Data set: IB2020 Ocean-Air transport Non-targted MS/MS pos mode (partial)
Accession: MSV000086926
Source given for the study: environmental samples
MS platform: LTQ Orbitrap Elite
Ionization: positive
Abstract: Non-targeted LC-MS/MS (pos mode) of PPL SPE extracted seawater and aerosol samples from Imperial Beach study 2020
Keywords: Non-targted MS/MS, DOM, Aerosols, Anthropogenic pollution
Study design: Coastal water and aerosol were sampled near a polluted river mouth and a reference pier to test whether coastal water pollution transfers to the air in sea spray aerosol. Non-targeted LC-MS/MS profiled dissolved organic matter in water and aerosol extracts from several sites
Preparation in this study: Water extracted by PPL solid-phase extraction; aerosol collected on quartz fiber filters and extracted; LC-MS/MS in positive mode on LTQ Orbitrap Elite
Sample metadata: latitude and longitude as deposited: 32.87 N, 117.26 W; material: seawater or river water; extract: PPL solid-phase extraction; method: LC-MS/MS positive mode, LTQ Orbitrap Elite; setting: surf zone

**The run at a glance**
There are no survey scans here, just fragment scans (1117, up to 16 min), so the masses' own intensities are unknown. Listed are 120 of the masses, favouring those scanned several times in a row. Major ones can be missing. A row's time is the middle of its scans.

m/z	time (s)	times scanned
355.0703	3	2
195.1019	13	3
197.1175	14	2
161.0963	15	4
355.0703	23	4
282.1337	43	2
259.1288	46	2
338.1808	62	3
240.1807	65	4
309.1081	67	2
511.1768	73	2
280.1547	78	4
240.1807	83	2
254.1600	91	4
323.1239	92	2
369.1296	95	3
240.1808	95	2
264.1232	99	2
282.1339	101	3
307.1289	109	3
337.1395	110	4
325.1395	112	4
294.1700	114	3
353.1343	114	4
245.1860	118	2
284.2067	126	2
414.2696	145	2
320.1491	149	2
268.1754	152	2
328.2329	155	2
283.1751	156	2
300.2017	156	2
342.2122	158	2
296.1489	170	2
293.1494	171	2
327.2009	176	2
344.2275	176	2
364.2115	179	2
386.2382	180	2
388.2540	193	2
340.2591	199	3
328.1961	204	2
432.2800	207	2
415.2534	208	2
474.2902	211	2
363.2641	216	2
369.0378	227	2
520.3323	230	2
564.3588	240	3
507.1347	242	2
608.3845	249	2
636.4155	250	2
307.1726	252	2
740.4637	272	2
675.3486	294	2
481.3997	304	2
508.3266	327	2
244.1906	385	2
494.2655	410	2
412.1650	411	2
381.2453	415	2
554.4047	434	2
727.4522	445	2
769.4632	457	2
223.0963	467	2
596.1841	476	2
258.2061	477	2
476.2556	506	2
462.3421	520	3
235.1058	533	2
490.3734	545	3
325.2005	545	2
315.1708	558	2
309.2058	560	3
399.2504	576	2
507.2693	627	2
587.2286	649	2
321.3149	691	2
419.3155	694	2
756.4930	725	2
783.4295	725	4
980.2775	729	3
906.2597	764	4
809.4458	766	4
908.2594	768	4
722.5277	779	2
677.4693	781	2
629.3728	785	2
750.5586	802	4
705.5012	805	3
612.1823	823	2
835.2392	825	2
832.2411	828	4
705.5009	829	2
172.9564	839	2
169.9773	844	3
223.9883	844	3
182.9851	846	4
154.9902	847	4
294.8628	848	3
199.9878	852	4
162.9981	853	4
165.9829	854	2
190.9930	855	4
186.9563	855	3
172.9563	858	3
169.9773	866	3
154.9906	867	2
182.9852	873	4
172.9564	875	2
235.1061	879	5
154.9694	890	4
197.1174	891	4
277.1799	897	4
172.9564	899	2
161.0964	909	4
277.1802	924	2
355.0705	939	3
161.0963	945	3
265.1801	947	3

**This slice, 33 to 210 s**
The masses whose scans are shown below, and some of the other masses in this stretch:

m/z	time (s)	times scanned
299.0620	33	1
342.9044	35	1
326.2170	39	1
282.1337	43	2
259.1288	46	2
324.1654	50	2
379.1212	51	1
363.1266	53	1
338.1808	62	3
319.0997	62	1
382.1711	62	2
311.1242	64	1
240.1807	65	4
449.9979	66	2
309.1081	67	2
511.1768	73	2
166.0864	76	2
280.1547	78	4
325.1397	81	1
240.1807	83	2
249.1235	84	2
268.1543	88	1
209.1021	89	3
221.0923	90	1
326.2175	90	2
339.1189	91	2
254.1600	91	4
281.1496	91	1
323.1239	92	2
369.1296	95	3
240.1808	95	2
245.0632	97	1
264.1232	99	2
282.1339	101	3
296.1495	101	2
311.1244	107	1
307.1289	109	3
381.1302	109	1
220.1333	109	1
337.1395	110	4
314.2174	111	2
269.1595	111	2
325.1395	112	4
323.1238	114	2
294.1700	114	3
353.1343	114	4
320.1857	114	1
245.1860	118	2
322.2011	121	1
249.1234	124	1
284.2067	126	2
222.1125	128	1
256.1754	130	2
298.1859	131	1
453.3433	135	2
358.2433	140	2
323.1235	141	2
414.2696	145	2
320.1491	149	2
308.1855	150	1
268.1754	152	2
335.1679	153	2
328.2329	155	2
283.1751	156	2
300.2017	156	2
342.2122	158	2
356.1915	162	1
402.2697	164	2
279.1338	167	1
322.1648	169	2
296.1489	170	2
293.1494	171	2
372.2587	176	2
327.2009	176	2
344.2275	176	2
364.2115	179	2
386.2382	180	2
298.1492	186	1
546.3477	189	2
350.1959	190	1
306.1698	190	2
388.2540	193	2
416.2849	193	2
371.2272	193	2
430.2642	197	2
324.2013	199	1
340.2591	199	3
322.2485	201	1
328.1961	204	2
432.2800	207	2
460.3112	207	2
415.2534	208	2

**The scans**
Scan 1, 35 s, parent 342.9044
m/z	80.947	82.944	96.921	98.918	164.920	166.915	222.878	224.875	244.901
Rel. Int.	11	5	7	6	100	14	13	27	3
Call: Likely inorganic or metal-containing ion. Estimated probability 0.80.

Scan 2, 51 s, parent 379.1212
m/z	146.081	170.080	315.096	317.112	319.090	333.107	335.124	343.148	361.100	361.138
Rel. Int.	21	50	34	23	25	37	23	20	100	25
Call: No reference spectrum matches. No formula scored well. Small ions: 170.080 C8H12NO3+, 146.081 C6H12NO3+.

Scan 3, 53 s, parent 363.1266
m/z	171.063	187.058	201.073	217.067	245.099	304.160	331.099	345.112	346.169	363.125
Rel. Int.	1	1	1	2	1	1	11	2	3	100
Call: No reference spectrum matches. Candidate ion formulas, none certain: C13H24NaO10+, score 0.12. Losses from the precursor: CH4O to 331.099, C6H10O4 to 217.067.

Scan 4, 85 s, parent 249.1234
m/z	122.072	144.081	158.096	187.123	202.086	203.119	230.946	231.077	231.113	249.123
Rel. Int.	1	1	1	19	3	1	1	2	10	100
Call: C13H17N2O3+; most likely C13H16N2O3 as [M+H]+. No structure assigned. Estimated probability 0.71.
Peak formulas, by exact mass: 144.081 = C10H10N+; 158.096 = C11H12N+ loss of C2H5NO3; 187.123 = C12H15N2+ loss of CH2O3; 202.086 = C12H12NO2+ loss of CH5NO; 249.123 = C13H17N2O3+ (precursor)

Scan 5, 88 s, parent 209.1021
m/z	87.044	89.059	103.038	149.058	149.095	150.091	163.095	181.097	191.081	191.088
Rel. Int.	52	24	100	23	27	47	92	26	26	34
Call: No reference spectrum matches. No formula scored well. Losses from the precursor: CH2O2 to 163.095. Small ions: 150.091 C9H12NO+, 103.038 C4H7O3+, 89.059 C4H9O2+, 87.044 C4H7O2+. Possible markers: 89.059 (polyethylene glycol unit).

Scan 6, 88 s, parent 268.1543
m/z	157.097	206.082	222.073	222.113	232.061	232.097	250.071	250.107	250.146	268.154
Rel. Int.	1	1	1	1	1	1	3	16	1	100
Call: Tentative composition C14H22NO4+. Another ion of the same compound would help confirm this.

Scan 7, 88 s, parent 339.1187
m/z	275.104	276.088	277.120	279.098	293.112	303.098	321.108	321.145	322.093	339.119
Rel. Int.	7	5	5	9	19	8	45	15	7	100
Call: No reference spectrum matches. No formula scored well. Losses from the precursor: H2O to 321.108, 2 H2O to 303.098, CH2O2 to 293.112.

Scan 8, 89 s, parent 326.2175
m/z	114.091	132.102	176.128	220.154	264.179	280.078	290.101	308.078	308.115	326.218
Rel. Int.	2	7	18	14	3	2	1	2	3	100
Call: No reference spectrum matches. Candidate ion formulas, none certain: C14H32NO7+, score 0.53. If C14H32NO7+: assigned ions: 264.179 C12H26NO5+, 220.154 C10H22NO4+, 176.128 C8H18NO3+.

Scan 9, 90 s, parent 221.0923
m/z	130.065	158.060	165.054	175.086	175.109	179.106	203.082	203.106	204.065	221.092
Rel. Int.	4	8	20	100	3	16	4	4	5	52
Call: Tentatively Oxindolylalanine, NC(CC1C(=O)Nc2ccccc21)C(=O)O (C11H12N2O3, [M+H]+). Estimated probability 0.60.
Peak formulas, by exact mass: 130.065 = C9H8N+ loss of C2H5NO3; 158.060 = C10H8NO+ loss of CH5NO2; 165.054 = C9H9O3+ loss of C2H4N2; 175.086 = C10H11N2O+ loss of CH2O2; 204.065 = C11H10NO3+ loss of NH3; 221.092 = C11H13N2O3+ (precursor)
Chance of each structure for C11H12N2O3 [M+H]+: Oxindolylalanine, NC(CC1C(=O)Nc2ccccc21)C(=O)O 60%; O=C(O)C1CC2c3ccccc3NOC2N1 4%; 2-(3-amino-2-oxo-3,4-dihydro-1H-quinolin-4-yl)acetic acid, NC1C(=O)Nc2ccccc2C1CC(=O)O 4%; O=C(O)C1CC2(O)c3ccccc3NC2N1 3%; something else 29%

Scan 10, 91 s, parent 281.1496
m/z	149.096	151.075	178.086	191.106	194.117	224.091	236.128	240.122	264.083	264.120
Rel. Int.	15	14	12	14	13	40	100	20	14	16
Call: Composition C14H21N2O4+; not identified further. A better scan would help confirm this. Estimated probability 0.93.
Peak formulas, by exact mass: 149.096 = C10H13O+; 151.075 = C9H11O2+; 178.086 = C10H12NO2+; 191.106 = C12H15O2+ loss of C2H6N2O2; 194.117 = C11H16NO2+ loss of C3H5NO2; 224.091 = C11H14NO4+ loss of C3H7N; 236.128 = C13H18NO3+ loss of CH3NO; 240.122 = C12H18NO4+ loss of C2H3N

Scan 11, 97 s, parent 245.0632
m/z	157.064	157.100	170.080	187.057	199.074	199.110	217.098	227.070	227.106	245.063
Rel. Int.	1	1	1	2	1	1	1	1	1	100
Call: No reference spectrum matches. No formula scored well. Small ions: 157.100 C12H13+.

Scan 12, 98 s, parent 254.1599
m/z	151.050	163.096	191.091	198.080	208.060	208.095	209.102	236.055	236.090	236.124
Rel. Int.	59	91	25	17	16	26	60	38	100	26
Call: Composition C10H24NO6+; not identified further. A better scan would help confirm this.

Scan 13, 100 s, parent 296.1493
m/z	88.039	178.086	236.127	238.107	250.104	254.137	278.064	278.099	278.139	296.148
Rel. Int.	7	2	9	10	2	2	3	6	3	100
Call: Tentative composition C15H22NO5+. Estimated probability 0.82.
Peak formulas, by exact mass: 88.039 = C3H6NO2+; 178.086 = C10H12NO2+; 236.127 = C13H18NO3+ loss of C2H4O2; 238.107 = C12H16NO4+ loss of C3H6O; 254.137 = C13H20NO4+ loss of C2H2O; 296.148 = C15H22NO5+ (precursor)

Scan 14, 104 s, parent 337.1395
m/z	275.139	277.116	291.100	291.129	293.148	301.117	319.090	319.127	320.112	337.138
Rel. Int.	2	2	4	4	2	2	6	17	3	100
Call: Tentative composition C16H21N2O6+. Estimated probability 0.85.
Peak formulas, by exact mass: 277.116 = C14H17N2O4+ loss of C2H4O2; 293.148 = C15H21N2O4+ loss of CO2; 301.117 = C16H17N2O4+ loss of 2 H2O; 319.127 = C16H19N2O5+ loss of H2O; 320.112 = C16H18NO6+ loss of NH3; 337.138 = C16H21N2O6+ (precursor)

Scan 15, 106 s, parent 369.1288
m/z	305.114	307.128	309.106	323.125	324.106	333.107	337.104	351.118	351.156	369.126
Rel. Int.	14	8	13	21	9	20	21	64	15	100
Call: Tentative composition C16H21N2O8+. A better scan would help confirm this. Estimated probability 0.82.
Peak formulas, by exact mass: 307.128 = C15H19N2O5+ loss of CH2O3; 309.106 = C14H17N2O6+ loss of C2H4O2; 324.106 = C15H18NO7+ loss of CH3NO; 333.107 = C16H17N2O6+ loss of 2 H2O; 351.118 = C16H19N2O7+ loss of H2O; 369.126 = C16H21N2O8+ (precursor)

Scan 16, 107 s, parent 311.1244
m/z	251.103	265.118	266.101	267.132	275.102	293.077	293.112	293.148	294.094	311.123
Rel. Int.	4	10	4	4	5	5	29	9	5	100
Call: C14H19N2O6+; most likely C14H18N2O6 as [M+H]+. No structure assigned. Estimated probability 0.78.
Peak formulas, by exact mass: 251.103 = C12H15N2O4+ loss of C2H4O2; 265.118 = C13H17N2O4+ loss of CH2O2; 266.101 = C13H16NO5+ loss of CH3NO; 267.132 = C13H19N2O4+ loss of CO2; 275.102 = C14H15N2O4+ loss of 2 H2O; 293.112 = C14H17N2O5+ loss of H2O; 311.123 = C14H19N2O6+ (precursor)

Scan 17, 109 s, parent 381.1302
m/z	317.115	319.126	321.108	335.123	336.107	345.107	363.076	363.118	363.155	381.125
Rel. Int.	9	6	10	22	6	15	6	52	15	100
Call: Likely metal adduct ion. Estimated probability 0.64.

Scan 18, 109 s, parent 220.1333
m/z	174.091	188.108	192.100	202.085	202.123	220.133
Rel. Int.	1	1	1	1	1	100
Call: Composition C13H18NO2+; not identified further. A better scan would help confirm this.

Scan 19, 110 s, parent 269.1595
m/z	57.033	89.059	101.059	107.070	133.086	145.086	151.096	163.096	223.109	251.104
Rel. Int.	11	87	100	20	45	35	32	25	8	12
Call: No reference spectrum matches. Candidate ion formulas, none certain: C11H25O7+, score 0.75. Top candidate: [M+H]+ of C11H24O7. If C11H25O7+: assigned ions: 163.096 C7H15O4+, 151.096 C6H15O4+, 145.086 C7H13O3+, 133.086 C6H13O3+, 107.070 C4H11O3+, 101.059 C5H9O2+, 89.059 C4H9O2+, 57.033 C3H5O+.

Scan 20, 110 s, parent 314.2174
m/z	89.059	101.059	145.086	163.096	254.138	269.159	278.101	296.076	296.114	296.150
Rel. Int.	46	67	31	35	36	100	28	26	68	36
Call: C13H32NO7+; most likely C13H28O7 as [M+NH4]+. No structure assigned.

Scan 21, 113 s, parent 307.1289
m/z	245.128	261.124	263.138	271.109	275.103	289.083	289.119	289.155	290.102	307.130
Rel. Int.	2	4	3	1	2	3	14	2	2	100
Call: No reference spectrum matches. No formula scored well. Losses from the precursor: NH3 to 290.102, CH4O to 275.103, CO2 to 263.138.

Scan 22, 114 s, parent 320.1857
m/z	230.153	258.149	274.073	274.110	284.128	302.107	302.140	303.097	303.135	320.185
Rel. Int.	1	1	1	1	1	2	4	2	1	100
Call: Tentative composition C18H26NO4+. The call may need more than this one scan.

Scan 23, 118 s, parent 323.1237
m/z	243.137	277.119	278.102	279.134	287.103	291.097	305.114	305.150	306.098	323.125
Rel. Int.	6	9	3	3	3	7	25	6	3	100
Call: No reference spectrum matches. Candidate ion formulas, none certain: C13H21ClN4NaO2+, score 0.20. Losses from the precursor: CH4O to 291.097, 2 H2O to 287.103, CO2 to 279.134, CH3NO to 278.102.

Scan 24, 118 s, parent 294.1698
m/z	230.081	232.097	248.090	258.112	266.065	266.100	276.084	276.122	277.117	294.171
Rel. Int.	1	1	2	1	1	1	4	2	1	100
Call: Likely metal adduct ion. A better scan would help confirm this. Estimated probability 0.70.

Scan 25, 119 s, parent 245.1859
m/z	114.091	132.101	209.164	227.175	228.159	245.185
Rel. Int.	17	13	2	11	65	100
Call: [M+H]+ of C12H24N2O3, probably N-(6-aminohexanoyl)-6-aminohexanoic acid, NCCCCCC(=O)NCCCCCC(=O)O. Estimated probability 0.73.
Peak formulas, by exact mass: 114.091 = C6H12NO+ (piece *C(=O)CCCCCN); 132.101 = C6H14NO2+ (piece *NCCCCCC(=O)O); 227.175 = C12H23N2O2+ loss of H2O; 228.159 = C12H22NO3+ loss of NH3; 245.185 = C12H25N2O3+ (precursor)
Chance of each structure for C12H24N2O3 [M+H]+: N-(6-aminohexanoyl)-6-aminohexanoic acid, NCCCCCC(=O)NCCCCCC(=O)O 73%; something else 27%

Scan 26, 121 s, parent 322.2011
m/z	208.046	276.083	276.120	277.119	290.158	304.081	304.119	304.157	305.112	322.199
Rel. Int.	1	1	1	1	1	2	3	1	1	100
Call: Tentative composition C18H28NO4+. The call may need more than this one scan.

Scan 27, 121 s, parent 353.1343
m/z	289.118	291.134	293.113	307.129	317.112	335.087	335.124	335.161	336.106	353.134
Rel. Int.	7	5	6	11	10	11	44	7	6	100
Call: Tentative composition C16H21N2O7+. The call may need more than this one scan. Estimated probability 0.60.
Peak formulas, by exact mass: 289.118 = C15H17N2O4+ loss of CH2O2 + H2O; 291.134 = C15H19N2O4+ loss of CH2O3; 307.129 = C15H19N2O5+ loss of CH2O2; 317.112 = C16H17N2O5+ loss of 2 H2O; 335.124 = C16H19N2O6+ loss of H2O; 336.106 = C16H18NO7+ loss of NH3; 353.134 = C16H21N2O7+ (precursor)

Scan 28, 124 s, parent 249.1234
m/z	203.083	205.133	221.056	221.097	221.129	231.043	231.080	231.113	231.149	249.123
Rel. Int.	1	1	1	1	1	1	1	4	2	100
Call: C13H17N2O3+; most likely C13H16N2O3 as [M+H]+. No structure assigned.

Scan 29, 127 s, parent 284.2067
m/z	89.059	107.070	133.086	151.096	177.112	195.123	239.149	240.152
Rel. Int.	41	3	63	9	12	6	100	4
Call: Tentatively 3,6,9,12,15-Pentaoxaheptadecan-1-ol, CCOCCOCCOCCOCCOCCO (C12H26O6, [M+NH4]+). Estimated probability 0.55.
Peak formulas, by exact mass: 89.059 = C4H9O2+; 133.086 = C6H13O3+; 151.096 = C6H15O4+; 195.123 = C8H19O5+ loss of C4H11NO; 239.149 = C10H23O6+ loss of C2H7N
Chance of each structure for C12H26O6 [M+NH4]+: 3,6,9,12,15-Pentaoxaheptadecan-1-ol, CCOCCOCCOCCOCCOCCO 55%; something else 45%

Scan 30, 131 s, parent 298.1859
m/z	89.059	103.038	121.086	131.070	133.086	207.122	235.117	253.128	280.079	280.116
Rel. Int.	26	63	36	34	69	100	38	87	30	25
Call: C12H28NO7+; most likely C12H24O7 as [M+NH4]+. No structure assigned. Estimated probability 0.80.
Peak formulas, by exact mass: 89.059 = C4H9O2+; 103.038 = C4H7O3+; 121.086 = C5H13O3+; 131.070 = C6H11O3+; 133.086 = C6H13O3+; 207.122 = C9H19O5+ loss of C3H9NO2; 235.117 = C10H19O6+; 253.128 = C10H21O7+ loss of C2H7N
Chance of each structure for C12H24O7 [M+NH4]+: CCOC(=O)COCCOCCOCCOCCO 26%; something else 74%

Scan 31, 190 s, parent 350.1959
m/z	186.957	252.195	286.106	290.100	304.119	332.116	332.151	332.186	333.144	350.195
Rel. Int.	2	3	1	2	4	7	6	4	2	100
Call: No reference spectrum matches. No formula scored well.

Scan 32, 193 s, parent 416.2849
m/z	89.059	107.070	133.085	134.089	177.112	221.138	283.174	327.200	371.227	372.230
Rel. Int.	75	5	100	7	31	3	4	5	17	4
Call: C18H42NO9+; most likely C18H38O9 as [M+NH4]+. No structure assigned. Estimated probability 0.84. Class: Organooxygen compounds.
Peak formulas, by exact mass: 89.059 = C4H9O2+; 107.070 = C4H11O3+; 133.085 = C6H13O3+; 177.112 = C8H17O4+; 327.200 = C14H31O8+ loss of C4H11NO; 371.227 = C16H35O9+ loss of C2H7N
Chance of each structure for C18H38O9 [M+NH4]+: 3,6,9,12,15,18,21,24-octaoxahexacosan-1-ol, CCOCCOCCOCCOCCOCCOCCOCCOCCO 41%; something else 59%

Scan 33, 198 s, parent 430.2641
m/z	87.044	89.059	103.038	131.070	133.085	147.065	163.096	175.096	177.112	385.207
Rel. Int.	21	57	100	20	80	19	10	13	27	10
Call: Tentatively CCOC(=O)COCCOCCOCCOCCOCCOCCOCCO (C18H36O10, [M+NH4]+). Estimated probability 0.68. Class: Carboxylic acids and derivatives.
Peak formulas, by exact mass: 87.044 = C4H7O2+; 89.059 = C4H9O2+; 103.038 = C4H7O3+; 131.070 = C6H11O3+; 133.085 = C6H13O3+; 147.065 = C6H11O4+; 163.096 = C7H15O4+; 175.096 = C8H15O4+; 177.112 = C8H17O4+; 385.207 = C16H33O10+ loss of C2H7N
Chance of each structure for C18H36O10 [M+NH4]+: CCOC(=O)COCCOCCOCCOCCOCCOCCOCCO 68%; COC(=O)CCOCCOCCOCCOCCOCCOCCOCCO 5%; something else 27%

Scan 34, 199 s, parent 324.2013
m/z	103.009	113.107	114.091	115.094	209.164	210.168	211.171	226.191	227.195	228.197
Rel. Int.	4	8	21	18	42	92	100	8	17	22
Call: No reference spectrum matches. No formula scored well. Small ions: 114.091 C6H12NO+, 113.107 C6H13N2+.

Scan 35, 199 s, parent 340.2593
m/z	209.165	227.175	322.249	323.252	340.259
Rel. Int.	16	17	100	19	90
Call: [M+H]+ of C18H33N3O3, probably O=C1CCCCCNC(=O)CCCCCNC(=O)CCCCCN1. Estimated probability 0.75. Class: Lactams.
Peak formulas, by exact mass: 209.165 = C12H21N2O+; 227.175 = C12H23N2O2+; 322.249 = C18H32N3O2+ loss of H2O; 340.259 = C18H34N3O3+ (precursor)
Chance of each structure for C18H33N3O3 [M+H]+: O=C1CCCCCNC(=O)CCCCCNC(=O)CCCCCN1 75%; something else 25%

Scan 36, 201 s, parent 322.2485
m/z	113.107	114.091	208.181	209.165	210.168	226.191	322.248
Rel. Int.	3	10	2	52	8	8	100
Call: Elutes with scan 35, and the two masses fit one molecule, C18H33N3O3, as [M+H]+ there and [M+H-H2O]+ here. That would make the ion C18H32N3O2+.
Peak formulas, by exact mass: 113.107 = C6H13N2+; 114.091 = C6H12NO+; 209.165 = C12H21N2O+; 226.191 = C12H24N3O+ loss of C6H8O; 322.248 = C18H32N3O2+ (precursor)

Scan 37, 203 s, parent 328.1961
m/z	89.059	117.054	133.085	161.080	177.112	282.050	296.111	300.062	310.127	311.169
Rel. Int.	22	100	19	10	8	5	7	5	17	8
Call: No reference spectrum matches. Candidate ion formulas, none certain: C13H30NO8+, score 0.80. Top candidate: [M+NH4]+ of C13H26O8. If C13H30NO8+: assigned product ions: 311.169 C13H27O8+, 177.112 C8H17O4+, 161.080 C7H13O4+, 133.085 C6H13O3+, 117.054 C5H9O3+, 89.059 C4H9O2+.

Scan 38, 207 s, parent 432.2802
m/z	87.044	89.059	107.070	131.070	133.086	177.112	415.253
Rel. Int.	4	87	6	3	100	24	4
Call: [M+NH4]+ of C18H38O10, probably Nonaethylene glycol, OCCOCCOCCOCCOCCOCCOCCOCCOCCO. Estimated probability 0.88. Class: Organooxygen compounds.
Peak formulas, by exact mass: 89.059 = C4H9O2+ (piece *CCOCCO); 107.070 = C4H11O3+ (piece *OCCOCCO); 133.086 = C6H13O3+ (piece *CCOCCOCCO); 177.112 = C8H17O4+ (piece *CCOCCOCCOCCO)
Chance of each structure for C18H38O10 [M+NH4]+: Nonaethylene glycol, OCCOCCOCCOCCOCCOCCOCCOCCOCCO 88%; something else 12%

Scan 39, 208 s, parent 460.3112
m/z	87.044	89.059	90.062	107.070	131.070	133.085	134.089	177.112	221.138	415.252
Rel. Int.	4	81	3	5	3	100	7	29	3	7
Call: Tentatively PEG-10EO, CCOCCOCCOCCOCCOCCOCCOCCOCCOCCO (C20H42O10, [M+NH4]+). Estimated probability 0.55. Class: Organooxygen compounds.
Peak formulas, by exact mass: 87.044 = C4H7O2+; 89.059 = C4H9O2+; 107.070 = C4H11O3+; 133.085 = C6H13O3+; 177.112 = C8H17O4+; 415.252 = C18H39O10+ loss of C2H7N
Chance of each structure for C20H42O10 [M+NH4]+: PEG-10EO, CCOCCOCCOCCOCCOCCOCCOCCOCCOCCO 55%; something else 45%

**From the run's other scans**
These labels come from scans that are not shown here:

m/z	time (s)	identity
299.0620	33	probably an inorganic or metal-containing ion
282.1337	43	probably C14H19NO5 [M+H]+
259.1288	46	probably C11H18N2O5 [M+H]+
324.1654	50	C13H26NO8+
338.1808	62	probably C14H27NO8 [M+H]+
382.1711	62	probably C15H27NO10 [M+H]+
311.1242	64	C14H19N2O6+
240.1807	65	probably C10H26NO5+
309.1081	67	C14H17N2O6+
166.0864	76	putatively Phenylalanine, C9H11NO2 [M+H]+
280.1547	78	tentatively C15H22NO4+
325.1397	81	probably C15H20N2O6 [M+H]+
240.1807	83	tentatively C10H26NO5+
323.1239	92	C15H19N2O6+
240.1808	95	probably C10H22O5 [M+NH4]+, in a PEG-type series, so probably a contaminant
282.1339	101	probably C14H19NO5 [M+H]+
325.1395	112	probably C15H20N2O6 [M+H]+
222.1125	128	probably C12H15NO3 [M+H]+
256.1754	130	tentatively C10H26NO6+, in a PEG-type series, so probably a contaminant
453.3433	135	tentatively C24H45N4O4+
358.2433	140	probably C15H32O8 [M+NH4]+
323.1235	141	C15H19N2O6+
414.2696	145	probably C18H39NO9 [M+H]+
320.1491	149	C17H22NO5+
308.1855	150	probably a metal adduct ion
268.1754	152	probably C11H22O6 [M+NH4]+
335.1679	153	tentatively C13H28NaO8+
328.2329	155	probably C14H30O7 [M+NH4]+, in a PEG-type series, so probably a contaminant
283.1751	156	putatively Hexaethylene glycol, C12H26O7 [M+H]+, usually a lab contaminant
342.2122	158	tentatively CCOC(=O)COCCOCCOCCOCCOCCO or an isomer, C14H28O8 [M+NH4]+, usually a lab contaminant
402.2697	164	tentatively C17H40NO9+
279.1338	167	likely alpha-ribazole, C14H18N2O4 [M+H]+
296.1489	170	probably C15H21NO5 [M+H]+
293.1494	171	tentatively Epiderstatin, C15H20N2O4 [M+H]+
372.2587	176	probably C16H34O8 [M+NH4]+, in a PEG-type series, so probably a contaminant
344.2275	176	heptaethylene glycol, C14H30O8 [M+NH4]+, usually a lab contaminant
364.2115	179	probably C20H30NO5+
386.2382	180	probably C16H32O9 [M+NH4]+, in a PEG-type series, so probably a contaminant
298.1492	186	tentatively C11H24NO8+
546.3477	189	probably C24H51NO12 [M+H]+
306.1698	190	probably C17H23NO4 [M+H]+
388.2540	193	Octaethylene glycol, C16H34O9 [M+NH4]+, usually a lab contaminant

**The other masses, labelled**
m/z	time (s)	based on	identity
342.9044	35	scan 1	probably an inorganic or metal-containing ion
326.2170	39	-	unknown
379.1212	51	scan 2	unknown
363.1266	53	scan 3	unknown
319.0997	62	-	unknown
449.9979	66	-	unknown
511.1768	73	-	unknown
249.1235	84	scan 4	probably C13H16N2O3 [M+H]+
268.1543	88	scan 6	tentatively C14H22NO4+
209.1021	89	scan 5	unknown
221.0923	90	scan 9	tentatively Oxindolylalanine, C11H12N2O3 [M+H]+
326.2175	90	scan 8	unknown
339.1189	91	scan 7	unknown
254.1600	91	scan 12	probably C10H24NO6+
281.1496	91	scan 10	probably C14H21N2O4+
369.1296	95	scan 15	tentatively C16H21N2O8+
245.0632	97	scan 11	unknown
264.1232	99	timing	probably [M+H-H2O]+ of the molecule that gives 282.1339 (C14H19NO5)
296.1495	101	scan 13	tentatively C15H22NO5+
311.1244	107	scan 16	probably C14H18N2O6 [M+H]+
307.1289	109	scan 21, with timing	probably [M+H-H2O]+ of the molecule that gives 325.1395 (C15H20N2O6)
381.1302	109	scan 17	probably a metal adduct ion
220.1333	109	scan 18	probably C13H18NO2+
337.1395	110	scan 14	tentatively C16H21N2O6+
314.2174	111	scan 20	probably C13H28O7 [M+NH4]+
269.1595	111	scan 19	unknown
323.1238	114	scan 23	unknown
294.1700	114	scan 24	probably a metal adduct ion
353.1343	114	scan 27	tentatively C16H21N2O7+
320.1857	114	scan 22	tentatively C18H26NO4+
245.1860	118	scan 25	likely N-(6-aminohexanoyl)-6-aminohexanoic acid, C12H24N2O3 [M+H]+, usually a lab contaminant
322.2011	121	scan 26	tentatively C18H28NO4+
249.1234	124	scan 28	probably C13H16N2O3 [M+H]+
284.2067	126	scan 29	tentatively 3,6,9,12,15-Pentaoxaheptadecan-1-ol, C12H26O6 [M+NH4]+, usually a lab contaminant
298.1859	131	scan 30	probably C12H24O7 [M+NH4]+, in a PEG-type series, so probably a contaminant
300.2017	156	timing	probably [M+NH4]+ of the molecule that gives 283.1751 (putatively Hexaethylene glycol), usually a lab contaminant
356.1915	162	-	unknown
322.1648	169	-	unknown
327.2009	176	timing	probably [M+H]+ of the molecule that gives 344.2275 (heptaethylene glycol), usually a lab contaminant
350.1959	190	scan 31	unknown
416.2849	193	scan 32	probably C18H38O9 [M+NH4]+, in a PEG-type series, so probably a contaminant
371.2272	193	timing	probably [M+H]+ of the molecule that gives 388.2540 (Octaethylene glycol), usually a lab contaminant
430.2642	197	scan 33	tentatively CCOC(=O)COCCOCCOCCOCCOCCOCCOCCO, C18H36O10 [M+NH4]+, usually a lab contaminant
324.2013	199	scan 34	unknown
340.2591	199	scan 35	likely O=C1CCCCCNC(=O)CCCCCNC(=O)CCCCCN1, C18H33N3O3 [M+H]+, usually a lab contaminant
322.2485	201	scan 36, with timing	probably [M+H-H2O]+ of the molecule that gives 340.2591 (likely O=C1CCCCCNC(=O)CCCCCNC(=O)CCCCCN1), usually a lab contaminant
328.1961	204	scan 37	unknown
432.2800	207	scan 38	likely Nonaethylene glycol, C18H38O10 [M+NH4]+, usually a lab contaminant
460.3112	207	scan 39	tentatively PEG-10EO, C20H42O10 [M+NH4]+, usually a lab contaminant
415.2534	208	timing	probably [M+H]+ of the molecule that gives 432.2800 (likely Nonaethylene glycol), usually a lab contaminant

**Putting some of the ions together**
- At 101 s, 2 masses probably come from one molecule, C14H19NO5: 282.1339 [M+H]+ and 264.1232 [M+H-H2O]+.
- At 112 s, 2 masses probably come from one molecule, C15H20N2O6: 325.1395 [M+H]+ and 307.1289 [M+H-H2O]+.
- At 156 s, 2 masses probably come from one molecule, putatively Hexaethylene glycol (C12H26O7), usually a lab contaminant: 283.1751 [M+H]+ and 300.2017 [M+NH4]+.
- At 176 s, 2 masses probably come from one molecule, heptaethylene glycol (C14H30O8), usually a lab contaminant: 344.2275 [M+NH4]+ and 327.2009 [M+H]+.
- At 193 s, 2 masses probably come from one molecule, Octaethylene glycol (C16H34O9), usually a lab contaminant: 388.2540 [M+NH4]+ and 371.2272 [M+H]+.
- At 199 s, 2 masses probably come from one molecule, likely O=C1CCCCCNC(=O)CCCCCNC(=O)CCCCCN1 (C18H33N3O3), usually a lab contaminant: 340.2591 [M+H]+ and 322.2485 [M+H-H2O]+.
- At 207 s, 2 masses probably come from one molecule, likely Nonaethylene glycol (C18H38O10), usually a lab contaminant: 432.2800 [M+NH4]+ and 415.2534 [M+H]+.